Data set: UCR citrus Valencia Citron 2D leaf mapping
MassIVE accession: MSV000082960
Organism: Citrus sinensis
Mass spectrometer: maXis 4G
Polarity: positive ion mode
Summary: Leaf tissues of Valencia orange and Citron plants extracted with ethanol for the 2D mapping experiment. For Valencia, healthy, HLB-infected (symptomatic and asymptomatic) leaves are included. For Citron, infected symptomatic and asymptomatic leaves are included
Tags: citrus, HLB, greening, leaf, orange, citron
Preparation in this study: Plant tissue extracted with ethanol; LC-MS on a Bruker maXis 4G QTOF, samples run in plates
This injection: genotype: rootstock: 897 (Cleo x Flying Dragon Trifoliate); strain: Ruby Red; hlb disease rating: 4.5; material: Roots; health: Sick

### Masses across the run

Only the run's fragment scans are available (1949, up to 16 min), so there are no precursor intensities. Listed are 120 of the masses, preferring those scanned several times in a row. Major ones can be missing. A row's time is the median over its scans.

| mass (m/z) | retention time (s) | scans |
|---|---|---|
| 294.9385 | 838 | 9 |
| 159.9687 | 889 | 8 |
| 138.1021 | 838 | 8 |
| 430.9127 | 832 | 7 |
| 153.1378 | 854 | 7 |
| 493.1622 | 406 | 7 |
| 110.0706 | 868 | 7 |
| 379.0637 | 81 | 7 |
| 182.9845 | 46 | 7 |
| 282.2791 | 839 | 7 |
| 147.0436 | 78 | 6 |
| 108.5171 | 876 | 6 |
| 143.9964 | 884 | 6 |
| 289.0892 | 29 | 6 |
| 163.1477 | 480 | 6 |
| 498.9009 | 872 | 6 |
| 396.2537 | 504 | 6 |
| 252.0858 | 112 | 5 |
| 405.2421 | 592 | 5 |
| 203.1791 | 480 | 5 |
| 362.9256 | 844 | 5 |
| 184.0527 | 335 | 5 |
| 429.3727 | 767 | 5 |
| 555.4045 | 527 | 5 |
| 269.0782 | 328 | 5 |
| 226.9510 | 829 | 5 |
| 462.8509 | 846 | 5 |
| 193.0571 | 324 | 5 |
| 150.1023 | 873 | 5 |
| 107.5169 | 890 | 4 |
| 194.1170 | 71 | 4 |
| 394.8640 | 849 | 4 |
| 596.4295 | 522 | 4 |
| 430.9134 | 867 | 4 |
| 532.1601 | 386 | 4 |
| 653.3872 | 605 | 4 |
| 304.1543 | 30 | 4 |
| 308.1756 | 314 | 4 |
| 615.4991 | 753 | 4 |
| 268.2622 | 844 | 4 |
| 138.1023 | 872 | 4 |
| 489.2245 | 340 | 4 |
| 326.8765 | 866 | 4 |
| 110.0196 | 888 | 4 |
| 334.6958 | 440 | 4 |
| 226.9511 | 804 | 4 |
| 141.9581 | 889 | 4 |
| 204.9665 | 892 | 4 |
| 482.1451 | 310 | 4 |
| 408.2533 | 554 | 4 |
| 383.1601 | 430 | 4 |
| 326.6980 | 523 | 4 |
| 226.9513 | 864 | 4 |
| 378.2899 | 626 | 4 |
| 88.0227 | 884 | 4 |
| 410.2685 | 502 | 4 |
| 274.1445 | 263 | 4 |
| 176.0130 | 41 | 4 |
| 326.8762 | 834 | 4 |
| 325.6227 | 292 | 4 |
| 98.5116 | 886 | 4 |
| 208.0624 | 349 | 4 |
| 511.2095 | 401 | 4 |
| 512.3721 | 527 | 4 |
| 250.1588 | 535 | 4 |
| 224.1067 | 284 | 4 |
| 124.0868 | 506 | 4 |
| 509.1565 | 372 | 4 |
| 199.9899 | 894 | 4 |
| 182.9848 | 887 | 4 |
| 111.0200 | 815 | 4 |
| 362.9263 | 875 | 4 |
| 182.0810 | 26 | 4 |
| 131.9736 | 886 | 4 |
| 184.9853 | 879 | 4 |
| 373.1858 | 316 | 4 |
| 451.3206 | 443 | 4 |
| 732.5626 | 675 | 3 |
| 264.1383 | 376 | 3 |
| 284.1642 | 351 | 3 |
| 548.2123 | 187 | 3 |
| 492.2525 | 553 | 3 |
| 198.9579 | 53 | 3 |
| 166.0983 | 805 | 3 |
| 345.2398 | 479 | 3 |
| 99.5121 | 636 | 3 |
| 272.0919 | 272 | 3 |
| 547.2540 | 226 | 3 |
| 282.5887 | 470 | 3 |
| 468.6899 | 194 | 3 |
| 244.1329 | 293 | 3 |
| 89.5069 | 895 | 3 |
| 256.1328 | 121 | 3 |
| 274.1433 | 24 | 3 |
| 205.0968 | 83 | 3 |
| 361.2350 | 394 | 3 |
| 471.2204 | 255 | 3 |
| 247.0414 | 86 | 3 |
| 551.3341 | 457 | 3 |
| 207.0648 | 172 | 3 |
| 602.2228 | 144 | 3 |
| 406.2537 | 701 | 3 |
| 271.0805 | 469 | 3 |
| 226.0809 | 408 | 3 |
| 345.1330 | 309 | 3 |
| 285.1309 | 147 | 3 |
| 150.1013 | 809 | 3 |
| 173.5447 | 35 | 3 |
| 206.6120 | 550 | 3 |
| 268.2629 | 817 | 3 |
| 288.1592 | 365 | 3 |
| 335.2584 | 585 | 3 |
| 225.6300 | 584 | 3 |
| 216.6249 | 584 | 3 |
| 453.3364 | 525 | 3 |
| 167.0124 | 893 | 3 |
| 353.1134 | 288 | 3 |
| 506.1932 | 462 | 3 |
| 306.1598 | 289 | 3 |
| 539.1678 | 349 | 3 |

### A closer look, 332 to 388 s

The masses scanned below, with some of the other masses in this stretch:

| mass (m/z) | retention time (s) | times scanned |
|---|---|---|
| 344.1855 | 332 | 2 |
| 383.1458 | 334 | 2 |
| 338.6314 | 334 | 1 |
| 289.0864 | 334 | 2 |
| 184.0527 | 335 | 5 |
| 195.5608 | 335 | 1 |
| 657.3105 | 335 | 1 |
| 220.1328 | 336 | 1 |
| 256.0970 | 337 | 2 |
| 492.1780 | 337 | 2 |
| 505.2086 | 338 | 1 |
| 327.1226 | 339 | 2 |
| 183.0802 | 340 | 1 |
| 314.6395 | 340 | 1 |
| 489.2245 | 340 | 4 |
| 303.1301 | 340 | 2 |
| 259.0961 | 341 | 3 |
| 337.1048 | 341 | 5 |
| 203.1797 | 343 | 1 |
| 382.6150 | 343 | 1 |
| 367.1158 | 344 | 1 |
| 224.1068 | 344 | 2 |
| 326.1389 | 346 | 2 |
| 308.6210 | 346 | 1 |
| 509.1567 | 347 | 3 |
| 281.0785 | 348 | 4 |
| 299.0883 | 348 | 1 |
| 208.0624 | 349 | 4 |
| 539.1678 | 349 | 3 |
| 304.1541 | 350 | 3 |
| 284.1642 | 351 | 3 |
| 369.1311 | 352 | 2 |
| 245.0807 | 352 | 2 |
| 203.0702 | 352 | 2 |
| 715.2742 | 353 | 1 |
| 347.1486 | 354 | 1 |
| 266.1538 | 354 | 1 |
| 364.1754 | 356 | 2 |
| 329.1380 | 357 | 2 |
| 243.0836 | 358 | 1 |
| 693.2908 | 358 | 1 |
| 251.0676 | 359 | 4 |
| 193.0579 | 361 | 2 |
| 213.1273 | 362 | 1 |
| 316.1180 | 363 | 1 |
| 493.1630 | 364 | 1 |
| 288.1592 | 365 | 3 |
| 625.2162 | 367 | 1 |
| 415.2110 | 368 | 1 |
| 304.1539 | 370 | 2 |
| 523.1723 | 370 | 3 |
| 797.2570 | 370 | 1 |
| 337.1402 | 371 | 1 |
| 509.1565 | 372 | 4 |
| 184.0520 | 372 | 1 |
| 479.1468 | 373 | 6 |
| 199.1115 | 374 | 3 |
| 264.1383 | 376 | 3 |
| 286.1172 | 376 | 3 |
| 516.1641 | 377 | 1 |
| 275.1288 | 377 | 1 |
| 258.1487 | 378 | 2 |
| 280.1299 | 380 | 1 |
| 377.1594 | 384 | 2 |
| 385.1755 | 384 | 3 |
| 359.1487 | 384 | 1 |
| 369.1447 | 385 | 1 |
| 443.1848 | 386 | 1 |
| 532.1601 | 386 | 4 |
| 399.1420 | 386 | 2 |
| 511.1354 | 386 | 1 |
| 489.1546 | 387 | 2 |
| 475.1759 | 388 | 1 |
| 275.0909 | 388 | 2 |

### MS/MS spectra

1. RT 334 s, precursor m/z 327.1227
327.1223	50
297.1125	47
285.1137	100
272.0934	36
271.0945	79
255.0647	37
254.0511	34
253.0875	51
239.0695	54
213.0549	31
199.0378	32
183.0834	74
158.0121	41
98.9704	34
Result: Ion formula probably C19H19O5+.

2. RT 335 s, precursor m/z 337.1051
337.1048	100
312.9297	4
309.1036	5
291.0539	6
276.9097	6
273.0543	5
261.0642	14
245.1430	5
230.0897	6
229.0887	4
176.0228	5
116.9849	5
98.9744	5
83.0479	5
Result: The ion is C18H18NaO5+. Another ion of the same compound would help confirm this.

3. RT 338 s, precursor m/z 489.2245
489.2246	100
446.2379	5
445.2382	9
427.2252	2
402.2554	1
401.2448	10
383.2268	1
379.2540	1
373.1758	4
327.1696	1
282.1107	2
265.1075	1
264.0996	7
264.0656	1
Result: Ion C28H34NaO6+, likely [M+Na]+ of C28H34O6; structure open.
Peak formulas, by exact mass: m/z 265.1075 C14H17O5+ | m/z 327.1696 C22H24NaO+ | m/z 373.1758 C23H26NaO3+ | m/z 427.2252 C27H32NaO3+ | m/z 445.2382 C27H34NaO4+ | m/z 489.2246 C28H34NaO6+ precursor

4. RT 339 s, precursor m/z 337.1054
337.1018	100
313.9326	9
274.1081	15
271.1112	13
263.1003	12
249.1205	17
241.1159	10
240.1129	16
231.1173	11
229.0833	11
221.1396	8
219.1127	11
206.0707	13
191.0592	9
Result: Ion formula probably C18H18NaO5+. Another ion of the same compound would help confirm this.

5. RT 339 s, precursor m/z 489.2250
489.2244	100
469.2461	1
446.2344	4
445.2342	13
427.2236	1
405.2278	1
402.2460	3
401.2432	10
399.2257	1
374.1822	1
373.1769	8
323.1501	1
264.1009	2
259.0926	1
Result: Ion C28H34NaO6+, likely [M+Na]+ of C28H34O6; structure open.
Peak formulas, by exact mass: m/z 259.0926 C13H16NaO4+ | m/z 323.1501 C17H23O6+ | m/z 399.2257 C26H32NaO2+ | m/z 401.2432 C26H34NaO2+ | m/z 427.2236 C27H32NaO3+ | m/z 445.2342 C27H34NaO4+ | m/z 489.2244 C28H34NaO6+ precursor

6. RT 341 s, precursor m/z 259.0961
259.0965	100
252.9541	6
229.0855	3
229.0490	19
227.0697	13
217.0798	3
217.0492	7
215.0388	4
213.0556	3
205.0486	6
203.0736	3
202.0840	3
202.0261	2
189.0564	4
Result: Ion C15H15O4+, likely [M+H]+ of C15H14O4; structure open.
Peak formulas, by exact mass: m/z 205.0486 C11H9O4+ | m/z 213.0556 C13H9O3+ | m/z 217.0492 C12H9O4+ | m/z 227.0697 C14H11O3+ | m/z 229.0490 C13H9O4+ | m/z 229.0855 C14H13O3+ | m/z 259.0965 C15H15O4+ precursor

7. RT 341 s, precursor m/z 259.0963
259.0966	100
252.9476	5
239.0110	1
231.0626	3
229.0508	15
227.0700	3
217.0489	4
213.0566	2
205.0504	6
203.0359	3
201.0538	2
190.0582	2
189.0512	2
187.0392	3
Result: Ion C15H15O4+, likely [M+H]+ of C15H14O4; structure open.
Peak formulas, by exact mass: m/z 187.0392 C11H7O3+ | m/z 201.0538 C12H9O3+ | m/z 205.0504 C11H9O4+ | m/z 217.0489 C12H9O4+ | m/z 227.0700 C14H11O3+ | m/z 229.0508 C13H9O4+ | m/z 259.0966 C15H15O4+ precursor

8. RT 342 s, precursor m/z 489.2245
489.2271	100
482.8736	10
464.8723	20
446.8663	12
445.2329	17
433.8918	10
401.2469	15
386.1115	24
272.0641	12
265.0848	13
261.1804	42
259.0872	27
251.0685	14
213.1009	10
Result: The ion is C28H34NaO6+. A better scan would help confirm this.

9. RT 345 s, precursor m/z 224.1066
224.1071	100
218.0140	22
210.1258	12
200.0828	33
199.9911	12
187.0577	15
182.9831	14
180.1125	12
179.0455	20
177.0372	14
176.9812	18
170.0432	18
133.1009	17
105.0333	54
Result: The ion is C15H14NO+. A better scan would help confirm this. Some main peaks are unassigned, so the spectrum may be mixed.

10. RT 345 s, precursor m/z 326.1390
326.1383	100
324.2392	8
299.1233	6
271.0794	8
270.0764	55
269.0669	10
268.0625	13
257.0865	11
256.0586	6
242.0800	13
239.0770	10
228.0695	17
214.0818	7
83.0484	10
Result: Ion formula probably C19H20NO4+.
Structure candidates for C19H19NO4 [M+H]+, most likely first: Glycocitrine-I, CC(C)=CCc1c(O)cc(O)c2c(=O)c3cccc(O)c3n(C)c12: 0.19 | Junosine, CC(C)=CCc1c(O)cc2c(c1O)c(=O)c1cccc(O)c1n2C: 0.10 | Buxifoliadine C, COc1cc2[nH]c3c(O)cccc3c(=O)c2c(O)c1CC=C(C)C: 0.09 | not listed: 0.62
Peak formulas, by exact mass: m/z 83.0484 C5H7O+ | m/z 242.0800 C14H12NO3+ | m/z 256.0586 C14H10NO4+ | m/z 268.0625 C15H10NO4+ | m/z 270.0764 C15H12NO4+ | m/z 326.1383 C19H20NO4+ precursor

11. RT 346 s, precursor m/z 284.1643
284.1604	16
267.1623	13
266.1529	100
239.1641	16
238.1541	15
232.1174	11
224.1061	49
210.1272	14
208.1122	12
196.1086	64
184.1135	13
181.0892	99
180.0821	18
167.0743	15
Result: Ion C18H22NO2+, likely [M+H]+ of C18H21NO2; structure open.
Peak formulas, by exact mass: m/z 180.0821 C13H10N+ | m/z 184.1135 C13H14N+ | m/z 208.1122 C15H14N+ | m/z 210.1272 C15H16N+ | m/z 224.1061 C15H14NO+ | m/z 266.1529 C18H20NO+

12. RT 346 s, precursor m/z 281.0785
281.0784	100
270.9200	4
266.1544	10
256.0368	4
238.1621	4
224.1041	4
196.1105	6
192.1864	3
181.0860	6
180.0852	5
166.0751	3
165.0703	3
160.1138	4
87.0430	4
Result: Ion formula probably C15H14NaO4+. A better scan would help confirm this.

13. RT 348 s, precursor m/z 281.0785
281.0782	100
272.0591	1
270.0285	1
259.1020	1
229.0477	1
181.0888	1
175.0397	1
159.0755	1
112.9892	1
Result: The ion is C15H14NaO4+. Another ion of the same compound would help confirm this.

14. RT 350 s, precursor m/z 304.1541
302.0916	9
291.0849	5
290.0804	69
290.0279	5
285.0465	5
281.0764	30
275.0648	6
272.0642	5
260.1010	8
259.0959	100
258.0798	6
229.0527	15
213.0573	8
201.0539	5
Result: Ion formula probably C17H22NO4+.

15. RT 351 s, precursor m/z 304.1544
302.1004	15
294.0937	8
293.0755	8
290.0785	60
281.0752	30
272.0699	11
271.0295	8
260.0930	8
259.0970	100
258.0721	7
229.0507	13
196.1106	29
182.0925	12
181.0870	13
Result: Ion formula probably C17H22NO4+.
Peak formulas, by exact mass: m/z 181.0870 C10H13O3+ | m/z 196.1106 C14H14N+ | m/z 259.0970 C15H15O4+ | m/z 260.0930 C14H14NO4+

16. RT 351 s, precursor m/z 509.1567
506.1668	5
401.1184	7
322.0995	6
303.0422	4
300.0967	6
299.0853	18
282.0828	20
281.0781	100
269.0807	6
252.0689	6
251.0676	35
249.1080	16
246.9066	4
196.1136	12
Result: Ion C29H26NaO7+, likely [M+Na]+ of C29H26O7; structure open. A better scan would help confirm this.
Peak formulas, by exact mass: m/z 251.0676 C14H12NaO3+ | m/z 269.0807 C16H13O4+ | m/z 401.1184 C28H17O3+

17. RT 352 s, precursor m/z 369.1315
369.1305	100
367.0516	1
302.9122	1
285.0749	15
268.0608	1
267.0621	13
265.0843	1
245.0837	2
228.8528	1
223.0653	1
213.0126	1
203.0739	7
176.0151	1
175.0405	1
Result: Ion C19H22NaO6+, likely [M+Na]+ of C19H22O6; structure open. A better scan would help confirm this.
Peak formulas, by exact mass: m/z 267.0621 C14H12NaO4+ | m/z 369.1305 C19H22NaO6+ precursor

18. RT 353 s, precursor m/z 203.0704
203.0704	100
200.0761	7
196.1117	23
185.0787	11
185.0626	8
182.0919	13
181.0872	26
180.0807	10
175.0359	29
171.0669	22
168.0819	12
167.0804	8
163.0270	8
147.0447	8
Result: Ion formula probably C12H11O3+. A better scan would help confirm this. Some main peaks are unassigned, so the spectrum may be mixed.

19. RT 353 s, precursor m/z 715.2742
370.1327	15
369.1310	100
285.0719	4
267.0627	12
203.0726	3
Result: Comes out with scan 17, and together they fit one molecule, C19H22O6, as [M+Na]+ there and [2M+Na]+ here. The ion is then C38H44NaO12+.

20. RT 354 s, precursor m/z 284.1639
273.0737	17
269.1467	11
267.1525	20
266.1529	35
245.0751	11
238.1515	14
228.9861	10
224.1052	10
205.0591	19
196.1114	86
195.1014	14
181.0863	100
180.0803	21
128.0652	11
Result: Ion C18H22NO2+, likely [M+H]+ of C18H21NO2; structure open. Some main peaks are unassigned, so the spectrum may be mixed.

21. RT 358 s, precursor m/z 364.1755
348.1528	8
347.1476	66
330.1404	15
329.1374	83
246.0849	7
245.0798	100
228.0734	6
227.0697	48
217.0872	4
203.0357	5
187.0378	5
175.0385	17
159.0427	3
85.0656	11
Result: Appears at about the same time as scan 17, and together they fit one molecule, C19H22O6, as [M+Na]+ there and [M+NH4]+ here. [M+NH4]+ of C19H22O6; a weak lead is CC(C)CC(=O)OC1C(O)c2c(ccc3ccc(=O)oc23)OC1(C)C or something close to it.
Structure candidates for C19H22O6 [M+NH4]+, most likely first: CC(C)CC(=O)OC1C(O)c2c(ccc3ccc(=O)oc23)OC1(C)C: 0.34 | CC(C)CC(=O)OC1c2c(ccc3ccc(=O)oc23)OC(C)(C)C1O: 0.08 | CCC(C)C(=O)OC1C(O)c2c(ccc3ccc(=O)oc23)OC1(C)C: 0.06 | CCC(C)C(=O)OC1c2c(ccc3ccc(=O)oc23)OC(C)(C)C1O: 0.03 | not listed: 0.49
Peak formulas, by exact mass: m/z 85.0656 C5H9O+ | m/z 175.0385 C10H7O3+ | m/z 187.0378 C11H7O3+ | m/z 245.0798 C14H13O4+ | m/z 329.1374 C19H21O5+ | m/z 347.1476 C19H23O6+

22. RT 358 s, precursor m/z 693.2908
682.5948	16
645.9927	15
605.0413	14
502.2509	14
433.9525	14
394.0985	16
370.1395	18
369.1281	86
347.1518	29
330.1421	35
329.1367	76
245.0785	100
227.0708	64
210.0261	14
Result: Elutes with scan 21, and together they fit one molecule, C19H22O6, as [M+NH4]+ there and [2M+H]+ here. That would make the ion C38H45O12+.
Peak formulas, by exact mass: m/z 227.0708 C14H11O3+ | m/z 245.0785 C14H13O4+ | m/z 329.1367 C19H21O5+ | m/z 347.1518 C12H27O11+ | m/z 369.1281 C28H17O+

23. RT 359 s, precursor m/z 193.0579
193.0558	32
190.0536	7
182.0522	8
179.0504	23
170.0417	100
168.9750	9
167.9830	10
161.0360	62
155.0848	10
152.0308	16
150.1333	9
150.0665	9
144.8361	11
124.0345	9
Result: Probably not a sample metabolite as such: calcium adduct ion, CaC6H17O2S+.

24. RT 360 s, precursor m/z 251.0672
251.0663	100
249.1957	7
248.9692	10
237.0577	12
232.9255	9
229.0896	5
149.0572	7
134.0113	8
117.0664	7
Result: Ion formula probably C14H12NaO3+. Another ion of the same compound would help confirm this.

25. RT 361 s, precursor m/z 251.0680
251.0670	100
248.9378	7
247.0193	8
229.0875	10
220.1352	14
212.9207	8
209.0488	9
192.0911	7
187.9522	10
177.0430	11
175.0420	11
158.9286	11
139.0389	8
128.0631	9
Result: The ion is C14H12NaO3+. Another ion of the same compound would help confirm this.

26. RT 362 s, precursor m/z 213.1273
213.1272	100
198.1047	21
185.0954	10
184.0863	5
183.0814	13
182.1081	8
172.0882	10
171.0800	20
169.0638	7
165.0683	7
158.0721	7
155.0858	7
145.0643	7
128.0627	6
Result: The ion is C15H17O+.
Peak formulas, by exact mass: m/z 145.0643 C10H9O+ | m/z 155.0858 C12H11+ | m/z 165.0683 C13H9+ | m/z 169.0638 C12H9O+ | m/z 171.0800 C12H11O+ | m/z 183.0814 C13H11O+ | m/z 185.0954 C13H13O+ | m/z 213.1272 C15H17O+ precursor

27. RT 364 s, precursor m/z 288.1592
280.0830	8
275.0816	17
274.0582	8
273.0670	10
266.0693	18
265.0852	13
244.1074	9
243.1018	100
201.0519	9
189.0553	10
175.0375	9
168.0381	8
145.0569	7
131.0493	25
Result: Ion formula probably C17H22NO3+.
Peak formulas, by exact mass: m/z 131.0493 C9H7O+ | m/z 175.0375 C10H7O3+ | m/z 189.0553 C11H9O3+ | m/z 243.1018 C15H15O3+

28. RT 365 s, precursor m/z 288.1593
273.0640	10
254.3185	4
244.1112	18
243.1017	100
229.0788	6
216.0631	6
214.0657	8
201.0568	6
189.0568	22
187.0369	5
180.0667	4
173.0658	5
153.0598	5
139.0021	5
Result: Ion formula probably C17H22NO3+.
Peak formulas, by exact mass: m/z 180.0667 C9H10NO3+ | m/z 243.1017 C15H15O3+

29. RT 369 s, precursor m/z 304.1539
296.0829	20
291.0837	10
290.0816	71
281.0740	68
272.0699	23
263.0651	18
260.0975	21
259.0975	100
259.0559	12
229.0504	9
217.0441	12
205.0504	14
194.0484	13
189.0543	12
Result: Ion formula probably C17H22NO4+. Some main peaks are unassigned, so the spectrum may be mixed.

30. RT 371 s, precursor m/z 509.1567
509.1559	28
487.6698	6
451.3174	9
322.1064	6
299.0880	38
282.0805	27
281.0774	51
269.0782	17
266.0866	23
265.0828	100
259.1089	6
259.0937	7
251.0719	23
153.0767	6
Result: Ion C29H26NaO7+, likely [M+Na]+ of C29H26O7; structure open.
Peak formulas, by exact mass: m/z 153.0767 C5H13O5+ | m/z 251.0719 C16H11O3+ | m/z 259.0937 C13H16NaO4+ | m/z 259.1089 C17H16NaO+ | m/z 265.0828 C15H14NaO3+ | m/z 281.0774 C15H14NaO4+ | m/z 299.0880 C15H16NaO5+ | m/z 509.1559 C29H26NaO7+ precursor

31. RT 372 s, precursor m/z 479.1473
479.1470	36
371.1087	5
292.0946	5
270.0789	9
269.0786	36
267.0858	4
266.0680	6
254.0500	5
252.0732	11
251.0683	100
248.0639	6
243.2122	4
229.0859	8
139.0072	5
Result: The ion is C28H24NaO6+. A better scan would help confirm this.
Peak formulas, by exact mass: m/z 229.0859 C14H13O3+ | m/z 371.1087 C27H15O2+ | m/z 479.1470 C28H24NaO6+ precursor

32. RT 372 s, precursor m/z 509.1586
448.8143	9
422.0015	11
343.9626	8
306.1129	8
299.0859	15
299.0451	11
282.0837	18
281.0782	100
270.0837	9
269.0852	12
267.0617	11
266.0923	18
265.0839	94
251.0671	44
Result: Ion C29H26NaO7+, likely [M+Na]+ of C29H26O7; structure open.
Peak formulas, by exact mass: m/z 251.0671 C14H12NaO3+ | m/z 267.0617 C14H12NaO4+ | m/z 299.0859 C15H16NaO5+

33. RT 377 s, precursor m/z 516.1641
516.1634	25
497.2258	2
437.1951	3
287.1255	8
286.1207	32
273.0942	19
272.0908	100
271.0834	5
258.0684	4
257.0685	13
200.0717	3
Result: Ion C29H26NO8+, likely [M+H]+ of C29H25NO8; structure open. Likely class: Quinolines and derivatives.
Structure candidates for C29H25NO8 [M+H]+, most likely first: Neoacrimarine G, COc1cc(O)c2c(=O)c3cccc(OC4c5c(ccc6ccc(=O)oc56)OC(C)(C)C4O)c3n(C)c2c1: 0.46 | COc1ccc2c(=O)c3ccc(O)c(OC4c5c(ccc6ccc(=O)oc56)OC(C)(C)C4O)c3n(C)c2c1 (in silico): 0.03 | not listed: 0.51
Peak formulas, by exact mass: m/z 272.0908 C15H14NO4+ | m/z 286.1207 C20H16NO+ | m/z 516.1634 C29H26NO8+ precursor

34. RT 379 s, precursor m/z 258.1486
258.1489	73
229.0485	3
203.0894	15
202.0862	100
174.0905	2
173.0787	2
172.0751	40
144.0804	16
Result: Ion C16H20NO2+, likely [M+H]+ of C16H19NO2; structure open.
Structure candidates for C16H19NO2 [M+H]+, most likely first: 4-methoxy-1-methyl-3-(3-methylbut-2-enyl)quinolin-2-one, COc1c(CC=C(C)C)c(=O)n(C)c2ccccc12: 0.31 | not listed: 0.69
Peak formulas, by exact mass: m/z 144.0804 C10H10N+ | m/z 172.0751 C11H10NO+ | m/z 202.0862 C12H12NO2+ | m/z 258.1489 C16H20NO2+ precursor

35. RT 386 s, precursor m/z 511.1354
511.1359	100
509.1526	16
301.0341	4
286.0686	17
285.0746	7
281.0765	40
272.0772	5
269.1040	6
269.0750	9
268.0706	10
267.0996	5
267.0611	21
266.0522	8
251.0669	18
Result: The ion is C28H24NaO8+. Likely class: Coumarins and derivatives. Another ion of the same compound would help confirm this.
Peak formulas, by exact mass: m/z 251.0669 C14H12NaO3+ | m/z 267.0611 C14H12NaO4+ | m/z 269.1040 C13H17O6+ | m/z 281.0765 C15H14NaO4+ | m/z 511.1359 C28H24NaO8+ precursor

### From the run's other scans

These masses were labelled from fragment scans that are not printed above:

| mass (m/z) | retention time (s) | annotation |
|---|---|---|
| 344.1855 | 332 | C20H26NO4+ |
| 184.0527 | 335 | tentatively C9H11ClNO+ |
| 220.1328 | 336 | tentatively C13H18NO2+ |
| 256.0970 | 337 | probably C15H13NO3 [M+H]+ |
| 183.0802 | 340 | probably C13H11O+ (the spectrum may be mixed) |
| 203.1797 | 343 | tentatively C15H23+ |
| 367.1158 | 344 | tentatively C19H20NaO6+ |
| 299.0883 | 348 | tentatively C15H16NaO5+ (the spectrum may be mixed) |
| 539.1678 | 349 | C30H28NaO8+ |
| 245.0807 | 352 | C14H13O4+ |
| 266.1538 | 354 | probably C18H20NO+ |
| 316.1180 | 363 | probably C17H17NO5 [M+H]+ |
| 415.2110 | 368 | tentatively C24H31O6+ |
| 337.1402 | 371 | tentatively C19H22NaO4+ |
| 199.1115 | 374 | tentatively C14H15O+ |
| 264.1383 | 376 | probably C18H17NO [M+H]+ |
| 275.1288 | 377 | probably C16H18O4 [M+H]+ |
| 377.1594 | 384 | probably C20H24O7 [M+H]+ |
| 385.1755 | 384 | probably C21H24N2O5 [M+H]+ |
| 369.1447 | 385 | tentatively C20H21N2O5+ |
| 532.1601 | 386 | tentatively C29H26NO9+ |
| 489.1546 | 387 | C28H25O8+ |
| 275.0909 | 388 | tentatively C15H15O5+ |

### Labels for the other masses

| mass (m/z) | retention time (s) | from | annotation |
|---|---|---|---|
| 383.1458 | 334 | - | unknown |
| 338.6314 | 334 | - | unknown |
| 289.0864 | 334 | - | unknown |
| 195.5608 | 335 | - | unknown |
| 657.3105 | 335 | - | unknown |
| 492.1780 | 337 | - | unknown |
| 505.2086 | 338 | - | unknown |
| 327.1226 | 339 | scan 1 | tentatively C19H19O5+ |
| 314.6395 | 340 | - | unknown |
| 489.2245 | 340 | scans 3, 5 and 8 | probably C28H34O6 [M+Na]+ |
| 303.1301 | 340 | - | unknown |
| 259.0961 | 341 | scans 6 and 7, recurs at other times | probably C15H14O4 [M+H]+ (perhaps background, or a peak's tail) |
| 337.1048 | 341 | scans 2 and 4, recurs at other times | probably C18H18NaO5+ (perhaps background, or a peak's tail) |
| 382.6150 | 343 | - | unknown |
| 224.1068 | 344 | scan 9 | probably C15H14NO+ (the spectrum may be mixed) |
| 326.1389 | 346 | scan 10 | tentatively C19H20NO4+ |
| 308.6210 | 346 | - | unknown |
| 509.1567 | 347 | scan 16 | probably C29H26O7 [M+Na]+ |
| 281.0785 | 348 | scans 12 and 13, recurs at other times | tentatively C15H14NaO4+ (perhaps background, or a peak's tail) |
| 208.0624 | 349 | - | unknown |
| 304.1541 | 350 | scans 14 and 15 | tentatively C17H22NO4+ |
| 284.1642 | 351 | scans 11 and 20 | probably C18H21NO2 [M+H]+ |
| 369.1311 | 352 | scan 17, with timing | probably [M+Na]+ of the molecule that gives 364.1754 (C19H22O6) |
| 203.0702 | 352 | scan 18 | tentatively C12H11O3+ (the spectrum may be mixed) |
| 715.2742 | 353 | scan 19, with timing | probably [2M+Na]+ of the molecule that gives 364.1754 (C19H22O6) |
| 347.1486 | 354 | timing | probably [M+H]+ of the molecule that gives 364.1754 (C19H22O6) |
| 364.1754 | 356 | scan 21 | tentatively CC(C)CC(=O)OC1C(O)c2c(ccc3ccc(=O)oc23)OC1(C)C or an isomer, C19H22O6 [M+NH4]+ |
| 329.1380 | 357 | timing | probably [M+H-H2O]+ of the molecule that gives 364.1754 (C19H22O6) |
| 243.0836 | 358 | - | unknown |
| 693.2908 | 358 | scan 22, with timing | probably [2M+H]+ of the molecule that gives 364.1754 (C19H22O6) |
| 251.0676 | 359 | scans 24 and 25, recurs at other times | tentatively C14H12NaO3+ (perhaps background, or a peak's tail) |
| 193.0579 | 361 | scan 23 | probably a calcium adduct ion |
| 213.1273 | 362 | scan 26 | C15H17O+ |
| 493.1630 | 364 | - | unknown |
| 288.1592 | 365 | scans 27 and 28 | tentatively C17H22NO3+ |
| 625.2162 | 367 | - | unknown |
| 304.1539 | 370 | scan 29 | tentatively C17H22NO4+ (the spectrum may be mixed) |
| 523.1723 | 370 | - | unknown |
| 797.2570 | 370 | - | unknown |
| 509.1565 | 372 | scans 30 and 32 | probably C29H26O7 [M+Na]+ |
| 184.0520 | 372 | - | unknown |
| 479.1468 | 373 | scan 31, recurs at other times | probably C28H24NaO6+ (perhaps background, or a peak's tail) |
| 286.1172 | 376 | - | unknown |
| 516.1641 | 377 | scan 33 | probably C29H25NO8 [M+H]+ |
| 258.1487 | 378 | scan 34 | probably C16H19NO2 [M+H]+ |
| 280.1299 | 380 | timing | probably [M+Na]+ of the molecule that gives 258.1487 (C16H19NO2) |
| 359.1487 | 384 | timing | probably [M+H-H2O]+ of the molecule that gives 377.1594 (C20H24O7) |
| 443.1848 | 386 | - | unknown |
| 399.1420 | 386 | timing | probably [M+Na]+ of the molecule that gives 377.1594 (C20H24O7) |
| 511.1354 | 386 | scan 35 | probably C28H24NaO8+ |
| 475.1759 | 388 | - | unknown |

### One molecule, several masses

- At 356 s, 6 masses probably come from one molecule, tentatively CC(C)CC(=O)OC1C(O)c2c(ccc3ccc(=O)oc23)OC1(C)C or an isomer (C19H22O6): 364.1754 [M+NH4]+, 347.1486 [M+H]+, 369.1311 [M+Na]+, 329.1380 [M+H-H2O]+, 693.2908 [2M+H]+ and 715.2742 [2M+Na]+.
- At 378 s, 2 masses probably come from one molecule, C16H19NO2: 258.1487 [M+H]+ and 280.1299 [M+Na]+.
- At 384 s, 3 masses probably come from one molecule, C20H24O7: 377.1594 [M+H]+, 399.1420 [M+Na]+ and 359.1487 [M+H-H2O]+.